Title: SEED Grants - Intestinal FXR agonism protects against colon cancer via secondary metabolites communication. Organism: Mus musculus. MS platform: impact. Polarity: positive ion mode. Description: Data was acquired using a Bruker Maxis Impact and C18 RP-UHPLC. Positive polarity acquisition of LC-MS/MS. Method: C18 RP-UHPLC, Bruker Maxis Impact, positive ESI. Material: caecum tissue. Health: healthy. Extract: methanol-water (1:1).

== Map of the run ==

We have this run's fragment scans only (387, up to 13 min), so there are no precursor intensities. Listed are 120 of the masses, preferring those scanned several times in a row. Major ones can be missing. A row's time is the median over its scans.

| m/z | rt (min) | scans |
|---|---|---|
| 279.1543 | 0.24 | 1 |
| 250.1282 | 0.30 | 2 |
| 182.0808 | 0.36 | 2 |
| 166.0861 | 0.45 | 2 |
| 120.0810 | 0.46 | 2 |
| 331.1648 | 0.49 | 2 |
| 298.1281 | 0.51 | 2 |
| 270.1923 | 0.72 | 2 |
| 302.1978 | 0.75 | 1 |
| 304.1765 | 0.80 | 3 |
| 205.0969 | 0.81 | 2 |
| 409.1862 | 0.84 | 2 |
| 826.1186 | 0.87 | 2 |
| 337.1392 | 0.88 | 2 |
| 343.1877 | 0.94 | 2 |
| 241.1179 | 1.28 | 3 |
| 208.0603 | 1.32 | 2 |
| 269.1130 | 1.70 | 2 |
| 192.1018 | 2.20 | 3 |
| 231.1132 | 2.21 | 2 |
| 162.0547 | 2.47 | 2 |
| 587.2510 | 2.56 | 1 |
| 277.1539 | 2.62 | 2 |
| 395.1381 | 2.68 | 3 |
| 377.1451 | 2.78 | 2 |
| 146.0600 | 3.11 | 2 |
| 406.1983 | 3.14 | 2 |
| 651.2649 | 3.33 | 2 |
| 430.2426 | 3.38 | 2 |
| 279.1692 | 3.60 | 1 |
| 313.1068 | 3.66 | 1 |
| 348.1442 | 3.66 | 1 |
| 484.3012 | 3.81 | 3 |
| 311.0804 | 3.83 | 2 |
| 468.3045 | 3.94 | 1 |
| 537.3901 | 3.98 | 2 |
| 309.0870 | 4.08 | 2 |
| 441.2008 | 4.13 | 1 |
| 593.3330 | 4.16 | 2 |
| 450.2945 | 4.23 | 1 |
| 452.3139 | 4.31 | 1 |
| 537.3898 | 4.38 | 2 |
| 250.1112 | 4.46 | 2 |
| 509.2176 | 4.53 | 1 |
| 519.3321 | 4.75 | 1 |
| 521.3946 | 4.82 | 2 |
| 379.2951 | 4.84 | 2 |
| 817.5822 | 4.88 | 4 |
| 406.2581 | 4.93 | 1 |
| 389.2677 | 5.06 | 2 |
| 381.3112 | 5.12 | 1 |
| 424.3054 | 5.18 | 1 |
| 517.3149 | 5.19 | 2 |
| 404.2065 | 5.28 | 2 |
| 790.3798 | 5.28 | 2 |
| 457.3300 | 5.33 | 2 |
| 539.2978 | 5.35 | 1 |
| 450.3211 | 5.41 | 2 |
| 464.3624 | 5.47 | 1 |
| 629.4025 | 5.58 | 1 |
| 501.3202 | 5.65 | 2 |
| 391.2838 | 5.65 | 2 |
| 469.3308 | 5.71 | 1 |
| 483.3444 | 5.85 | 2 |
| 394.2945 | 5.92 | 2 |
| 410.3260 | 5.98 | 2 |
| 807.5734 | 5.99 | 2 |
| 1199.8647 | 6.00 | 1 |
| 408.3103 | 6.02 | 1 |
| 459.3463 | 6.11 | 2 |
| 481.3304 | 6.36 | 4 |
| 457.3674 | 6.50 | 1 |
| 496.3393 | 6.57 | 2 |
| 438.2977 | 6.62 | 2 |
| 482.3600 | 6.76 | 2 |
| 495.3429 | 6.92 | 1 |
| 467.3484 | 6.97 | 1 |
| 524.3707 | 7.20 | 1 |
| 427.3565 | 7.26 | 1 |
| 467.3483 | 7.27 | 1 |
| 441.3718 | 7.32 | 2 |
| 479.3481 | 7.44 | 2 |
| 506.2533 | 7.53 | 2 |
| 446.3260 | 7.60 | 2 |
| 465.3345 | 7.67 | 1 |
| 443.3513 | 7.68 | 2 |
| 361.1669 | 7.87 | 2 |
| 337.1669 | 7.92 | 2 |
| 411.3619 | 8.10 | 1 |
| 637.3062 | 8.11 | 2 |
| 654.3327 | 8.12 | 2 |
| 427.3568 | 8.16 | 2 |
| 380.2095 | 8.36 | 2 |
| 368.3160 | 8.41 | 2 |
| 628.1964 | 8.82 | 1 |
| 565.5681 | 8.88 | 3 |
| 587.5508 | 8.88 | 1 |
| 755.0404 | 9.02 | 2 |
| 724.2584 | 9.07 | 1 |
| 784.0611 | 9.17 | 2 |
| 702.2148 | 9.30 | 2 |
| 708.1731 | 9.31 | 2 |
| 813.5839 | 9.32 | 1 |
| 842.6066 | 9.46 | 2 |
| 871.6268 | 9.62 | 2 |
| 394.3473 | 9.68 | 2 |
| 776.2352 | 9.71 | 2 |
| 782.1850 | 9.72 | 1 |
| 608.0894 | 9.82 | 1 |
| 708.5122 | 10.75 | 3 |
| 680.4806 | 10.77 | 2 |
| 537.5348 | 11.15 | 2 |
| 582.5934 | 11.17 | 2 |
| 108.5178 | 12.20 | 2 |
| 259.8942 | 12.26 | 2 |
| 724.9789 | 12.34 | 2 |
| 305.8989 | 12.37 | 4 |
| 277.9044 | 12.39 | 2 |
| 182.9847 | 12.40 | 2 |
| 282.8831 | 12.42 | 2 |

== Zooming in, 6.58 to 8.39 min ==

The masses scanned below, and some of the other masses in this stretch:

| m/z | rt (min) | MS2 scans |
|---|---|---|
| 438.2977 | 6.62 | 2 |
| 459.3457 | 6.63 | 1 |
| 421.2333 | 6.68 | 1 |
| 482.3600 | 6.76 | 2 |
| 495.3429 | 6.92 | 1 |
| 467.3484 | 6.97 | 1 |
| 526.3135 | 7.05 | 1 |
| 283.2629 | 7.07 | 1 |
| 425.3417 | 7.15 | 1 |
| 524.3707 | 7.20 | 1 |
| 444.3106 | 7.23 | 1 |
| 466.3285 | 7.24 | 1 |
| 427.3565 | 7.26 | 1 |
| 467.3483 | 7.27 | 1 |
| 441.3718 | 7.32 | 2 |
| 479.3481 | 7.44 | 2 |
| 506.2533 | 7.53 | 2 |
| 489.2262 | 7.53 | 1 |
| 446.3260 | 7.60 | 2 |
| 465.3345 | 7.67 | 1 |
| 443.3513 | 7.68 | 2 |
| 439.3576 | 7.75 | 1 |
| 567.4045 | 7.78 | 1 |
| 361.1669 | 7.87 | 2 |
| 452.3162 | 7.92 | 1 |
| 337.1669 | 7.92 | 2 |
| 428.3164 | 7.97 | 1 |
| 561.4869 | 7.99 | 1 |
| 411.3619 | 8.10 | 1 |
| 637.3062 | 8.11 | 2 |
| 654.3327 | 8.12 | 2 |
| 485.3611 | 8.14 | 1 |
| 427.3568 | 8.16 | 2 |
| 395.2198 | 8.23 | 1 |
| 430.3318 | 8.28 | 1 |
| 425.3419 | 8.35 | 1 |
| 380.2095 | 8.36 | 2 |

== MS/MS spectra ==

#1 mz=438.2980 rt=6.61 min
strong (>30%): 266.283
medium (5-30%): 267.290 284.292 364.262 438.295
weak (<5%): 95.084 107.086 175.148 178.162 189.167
Tentatively the lipid LPE O-16:1 (C21H44NO6P, [M+H]+). A better scan would help confirm this. Confidence 0.61.
Assigned peaks: 107.086 C8H11+; 175.148 C13H19+; 266.283 C18H36N+; 364.262 C18H39NO4P+ (loss of C3H6O2); 438.295 precursor

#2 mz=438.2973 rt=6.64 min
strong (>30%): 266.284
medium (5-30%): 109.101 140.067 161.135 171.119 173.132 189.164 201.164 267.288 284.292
Tentatively the lipid LPE O-16:1 (C21H44NO6P, [M+H]+). Confidence 0.66.
Assigned peaks: 109.101 C8H13+; 173.132 C13H17+; 189.164 C14H21+; 201.164 C15H21+; 266.284 C18H36N+

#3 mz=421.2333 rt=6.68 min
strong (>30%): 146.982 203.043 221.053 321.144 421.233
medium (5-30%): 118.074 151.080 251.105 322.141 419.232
Tentatively Tri(butoxyethyl)phosphate, CCCCOCCOP(=O)(OCCOCCCC)OCCOCCCC (C18H39O7P, [M+Na]+). Confidence 0.58. Likely class: Organic phosphoric acids and derivatives.
Ranked candidates for C18H39O7P [M+Na]+: Tri(butoxyethyl)phosphate, CCCCOCCOP(=O)(OCCOCCCC)OCCOCCCC, p=0.61; something else, p=0.39
Assigned peaks: 146.982 C2H5NaO4P+; 251.105 C10H20O5P+; 321.144 C12H27NaO6P+; 421.233 precursor

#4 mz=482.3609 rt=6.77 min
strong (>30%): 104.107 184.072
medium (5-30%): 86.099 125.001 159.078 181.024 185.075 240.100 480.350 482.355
Composition C24H53NO6P+; not identified further. A better scan would help confirm this.

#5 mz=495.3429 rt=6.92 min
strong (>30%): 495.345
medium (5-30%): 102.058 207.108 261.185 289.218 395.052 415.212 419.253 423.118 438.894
Ion formula probably C30H48NaO4+. A better scan would help confirm this.

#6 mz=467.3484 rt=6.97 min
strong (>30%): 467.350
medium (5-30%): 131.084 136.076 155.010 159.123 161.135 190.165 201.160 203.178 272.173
Fragments with one fitting formula: 136.076 C8H10NO+. Possible markers: 136.076 (tyrosine immonium). Formula: undetermined. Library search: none.

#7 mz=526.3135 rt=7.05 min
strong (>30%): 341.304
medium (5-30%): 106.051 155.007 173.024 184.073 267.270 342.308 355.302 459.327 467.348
Likely the lipid LPS 18:0 (C24H48NO9P, [M+H]+). Confidence 0.76.
Assigned peaks: 184.073 C5H15NO4P+; 267.270 C18H35O+; 341.304 C21H41O3+

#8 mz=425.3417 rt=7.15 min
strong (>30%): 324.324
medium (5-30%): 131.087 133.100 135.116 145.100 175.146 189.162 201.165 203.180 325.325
Ion formula probably C29H45O2+. A better scan would help confirm this. Much of the strong signal is not assigned to this ion.

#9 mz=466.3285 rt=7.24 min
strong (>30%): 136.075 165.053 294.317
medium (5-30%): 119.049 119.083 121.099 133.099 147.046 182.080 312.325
Composition C23H49NO6P+; not identified further. A better scan would help confirm this.

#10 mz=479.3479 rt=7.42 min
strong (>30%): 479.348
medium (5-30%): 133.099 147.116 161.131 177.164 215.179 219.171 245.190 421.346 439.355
Ion formula probably C30H48NaO3+. Confidence 0.76.
Assigned peaks: 147.116 C11H15+; 177.164 C13H21+; 215.179 C16H23+; 245.190 C17H25O+; 479.348 precursor

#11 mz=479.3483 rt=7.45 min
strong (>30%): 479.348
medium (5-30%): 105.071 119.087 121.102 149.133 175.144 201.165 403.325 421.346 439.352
Ion formula probably C30H48NaO3+. Confidence 0.76.
Assigned peaks: 105.071 C8H9+; 121.102 C9H13+; 149.133 C11H17+; 201.165 C15H21+; 479.348 precursor

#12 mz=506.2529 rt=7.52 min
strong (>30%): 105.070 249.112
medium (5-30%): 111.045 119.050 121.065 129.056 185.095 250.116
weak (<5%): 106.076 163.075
[M+NH4]+ of C30H32O6; a weak lead is Cc1ccc(C2OCC(C3OC(c4ccc(C)cc4)OC4COC(c5ccc(C)cc5)OC43)O2)cc1 or something close to it. Confidence 0.51.
Ranked candidates for C30H32O6 [M+NH4]+: Cc1ccc(C2OCC(C3OC(c4ccc(C)cc4)OC4COC(c5ccc(C)cc5)OC43)O2)cc1, p=0.19; something else, p=0.81
Assigned peaks: 105.070 C8H9+; 111.045 C6H7O2+; 119.050 C8H7O+; 121.065 C8H9O+; 163.075 C10H11O2+; 249.112 C14H17O4+

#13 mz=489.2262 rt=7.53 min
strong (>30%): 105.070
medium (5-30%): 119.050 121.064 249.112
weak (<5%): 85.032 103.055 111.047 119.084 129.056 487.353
Elutes with scan 12, and together they fit one molecule, C30H32O6, as [M+NH4]+ there and [M+H]+ here. The ion is then C30H33O6+.
Assigned peaks: 105.070 C8H9+; 119.050 C8H7O+; 121.064 C8H9O+; 249.112 C14H17O4+

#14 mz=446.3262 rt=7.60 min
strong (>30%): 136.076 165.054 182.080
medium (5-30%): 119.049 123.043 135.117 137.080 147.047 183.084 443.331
Composition C27H44NO4+; not identified further. A better scan would help confirm this. Confidence 0.91.
Assigned peaks: 119.049 C8H7O+; 135.117 C10H15+; 136.076 C8H10NO+; 165.054 C9H9O3+

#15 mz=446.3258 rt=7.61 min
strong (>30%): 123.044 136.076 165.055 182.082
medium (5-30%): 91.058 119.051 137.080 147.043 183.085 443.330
Composition C27H44NO4+; not identified further. A better scan would help confirm this. Confidence 0.91.
Assigned peaks: 123.044 C7H7O2+; 136.076 C8H10NO+; 147.043 C9H7O2+; 165.055 C9H9O3+; 182.082 C9H12NO3+

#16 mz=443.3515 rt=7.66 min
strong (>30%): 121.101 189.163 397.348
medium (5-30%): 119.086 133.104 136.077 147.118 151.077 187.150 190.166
Composition C29H47O3+; not identified further. A better scan would help confirm this.

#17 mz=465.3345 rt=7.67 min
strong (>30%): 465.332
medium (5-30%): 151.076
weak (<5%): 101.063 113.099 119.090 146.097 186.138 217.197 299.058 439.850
Ion formula probably C29H46NaO3+. A better scan would help confirm this.

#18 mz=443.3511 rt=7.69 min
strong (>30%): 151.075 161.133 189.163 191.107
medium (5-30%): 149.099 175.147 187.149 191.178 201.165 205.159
Likely formula C29H46O3 ([M+H]+, ion C29H47O3+). Confidence 0.75.
Assigned peaks: 151.075 C9H11O2+; 161.133 C12H17+; 187.149 C14H19+; 189.163 C14H21+; 191.107 C12H15O2+; 205.159 C14H21O+

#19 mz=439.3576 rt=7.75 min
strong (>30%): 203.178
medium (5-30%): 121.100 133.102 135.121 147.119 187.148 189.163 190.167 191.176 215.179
Composition C30H47O2+; not identified further.

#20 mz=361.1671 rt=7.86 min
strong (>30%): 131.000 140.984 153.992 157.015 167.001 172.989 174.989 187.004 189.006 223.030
Reads as metal adduct ion. A better scan would help confirm this. Confidence 0.81.

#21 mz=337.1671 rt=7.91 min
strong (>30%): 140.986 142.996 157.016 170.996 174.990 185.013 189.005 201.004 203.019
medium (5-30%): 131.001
Reads as metal adduct ion. Confidence 0.71.

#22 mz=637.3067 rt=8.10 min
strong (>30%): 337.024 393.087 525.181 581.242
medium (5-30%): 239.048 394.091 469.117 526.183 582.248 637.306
Ion formula probably C33H51O8P2+. Confidence 0.58.
Ranked candidates for C33H50O8P2 [M+H]+: CC(C)(C)c1ccc(OP2(=O)OCC3(CO2)COP(=O)(Oc2ccc(C(C)(C)C)cc2C(C)(C)C)OC3)c(C(C)(C)C)c1, p=0.47; something else, p=0.53
Assigned peaks: 337.024 C11H15O8P2+; 393.087 C15H23O8P2+; 469.117 C21H27O8P2+; 525.181 C25H35O8P2+; 581.242 C29H43O8P2+ (loss of C4H8); 637.306 precursor

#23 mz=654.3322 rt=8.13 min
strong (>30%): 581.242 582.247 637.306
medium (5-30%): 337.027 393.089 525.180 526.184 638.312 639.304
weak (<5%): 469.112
Ion formula probably C33H54NO8P2+. This spectrum alone may not be enough to confirm it. Confidence 0.54.
Assigned peaks: 393.089 C18H21NO5P2+•; 525.180 C25H35O8P2+; 581.242 C29H43O8P2+ (loss of C4H11N); 637.306 C33H51O8P2+ (loss of NH3)

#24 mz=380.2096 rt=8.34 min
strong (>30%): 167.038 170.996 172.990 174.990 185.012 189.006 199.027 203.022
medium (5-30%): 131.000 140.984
Reads as metal adduct ion. Confidence 0.60.

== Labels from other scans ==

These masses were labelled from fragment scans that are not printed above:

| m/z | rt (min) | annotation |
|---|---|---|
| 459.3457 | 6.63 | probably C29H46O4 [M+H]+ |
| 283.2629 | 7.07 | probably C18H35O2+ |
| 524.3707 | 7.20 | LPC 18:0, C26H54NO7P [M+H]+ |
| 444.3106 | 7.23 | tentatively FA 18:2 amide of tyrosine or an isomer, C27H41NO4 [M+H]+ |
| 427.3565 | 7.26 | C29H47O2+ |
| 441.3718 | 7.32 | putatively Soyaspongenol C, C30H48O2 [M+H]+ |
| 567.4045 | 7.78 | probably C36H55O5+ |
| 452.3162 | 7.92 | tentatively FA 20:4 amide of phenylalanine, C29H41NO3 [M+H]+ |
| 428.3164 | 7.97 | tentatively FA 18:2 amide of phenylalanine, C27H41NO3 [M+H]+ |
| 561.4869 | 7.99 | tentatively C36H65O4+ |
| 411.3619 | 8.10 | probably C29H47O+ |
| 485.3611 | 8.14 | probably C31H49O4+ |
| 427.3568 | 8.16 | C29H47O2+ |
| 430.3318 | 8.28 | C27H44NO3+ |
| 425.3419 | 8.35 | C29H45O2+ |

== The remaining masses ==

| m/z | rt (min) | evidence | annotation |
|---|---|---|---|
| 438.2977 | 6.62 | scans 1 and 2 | tentatively LPE O-16:1, C21H44NO6P [M+H]+ |
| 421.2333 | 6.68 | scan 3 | tentatively Tri(butoxyethyl)phosphate, C18H39O7P [M+Na]+, usually a lab contaminant |
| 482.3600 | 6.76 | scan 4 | probably C24H53NO6P+ |
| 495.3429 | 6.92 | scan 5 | tentatively C30H48NaO4+ |
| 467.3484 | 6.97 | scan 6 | unassigned |
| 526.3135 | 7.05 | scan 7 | likely LPS 18:0, C24H48NO9P [M+H]+ |
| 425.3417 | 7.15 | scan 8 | tentatively C29H45O2+ (the spectrum may be mixed) |
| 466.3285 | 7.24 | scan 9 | probably C23H49NO6P+ |
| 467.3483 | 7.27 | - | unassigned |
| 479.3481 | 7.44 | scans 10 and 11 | tentatively C30H48NaO3+ |
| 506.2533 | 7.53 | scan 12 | tentatively Cc1ccc(C2OCC(C3OC(c4ccc(C)cc4)OC4COC(c5ccc(C)cc5)OC43)O2)cc1 or an isomer, C30H32O6 [M+NH4]+, usually a lab contaminant |
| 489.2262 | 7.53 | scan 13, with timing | probably [M+H]+ of the molecule that gives 506.2533 (C30H32O6), usually a lab contaminant |
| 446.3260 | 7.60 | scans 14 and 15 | probably C27H44NO4+ |
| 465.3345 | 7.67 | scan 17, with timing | probably [M+Na]+ of the molecule that gives 443.3513 (C29H46O3) |
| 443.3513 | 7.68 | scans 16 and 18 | probably C29H46O3 [M+H]+ |
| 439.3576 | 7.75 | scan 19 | probably C30H47O2+ |
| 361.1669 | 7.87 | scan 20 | probably a metal adduct ion |
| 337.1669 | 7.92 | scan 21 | probably a metal adduct ion |
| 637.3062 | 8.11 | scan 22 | tentatively C33H51O8P2+ |
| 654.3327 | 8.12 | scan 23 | tentatively C33H54NO8P2+ |
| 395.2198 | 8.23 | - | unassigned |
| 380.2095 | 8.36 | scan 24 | probably a metal adduct ion |

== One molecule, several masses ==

- At 7.53 min, 2 masses probably come from one molecule, tentatively Cc1ccc(C2OCC(C3OC(c4ccc(C)cc4)OC4COC(c5ccc(C)cc5)OC43)O2)cc1 or an isomer (C30H32O6), usually a lab contaminant: 506.2533 [M+NH4]+ and 489.2262 [M+H]+.
- At 7.68 min, 2 masses probably come from one molecule, C29H46O3: 443.3513 [M+H]+ and 465.3345 [M+Na]+.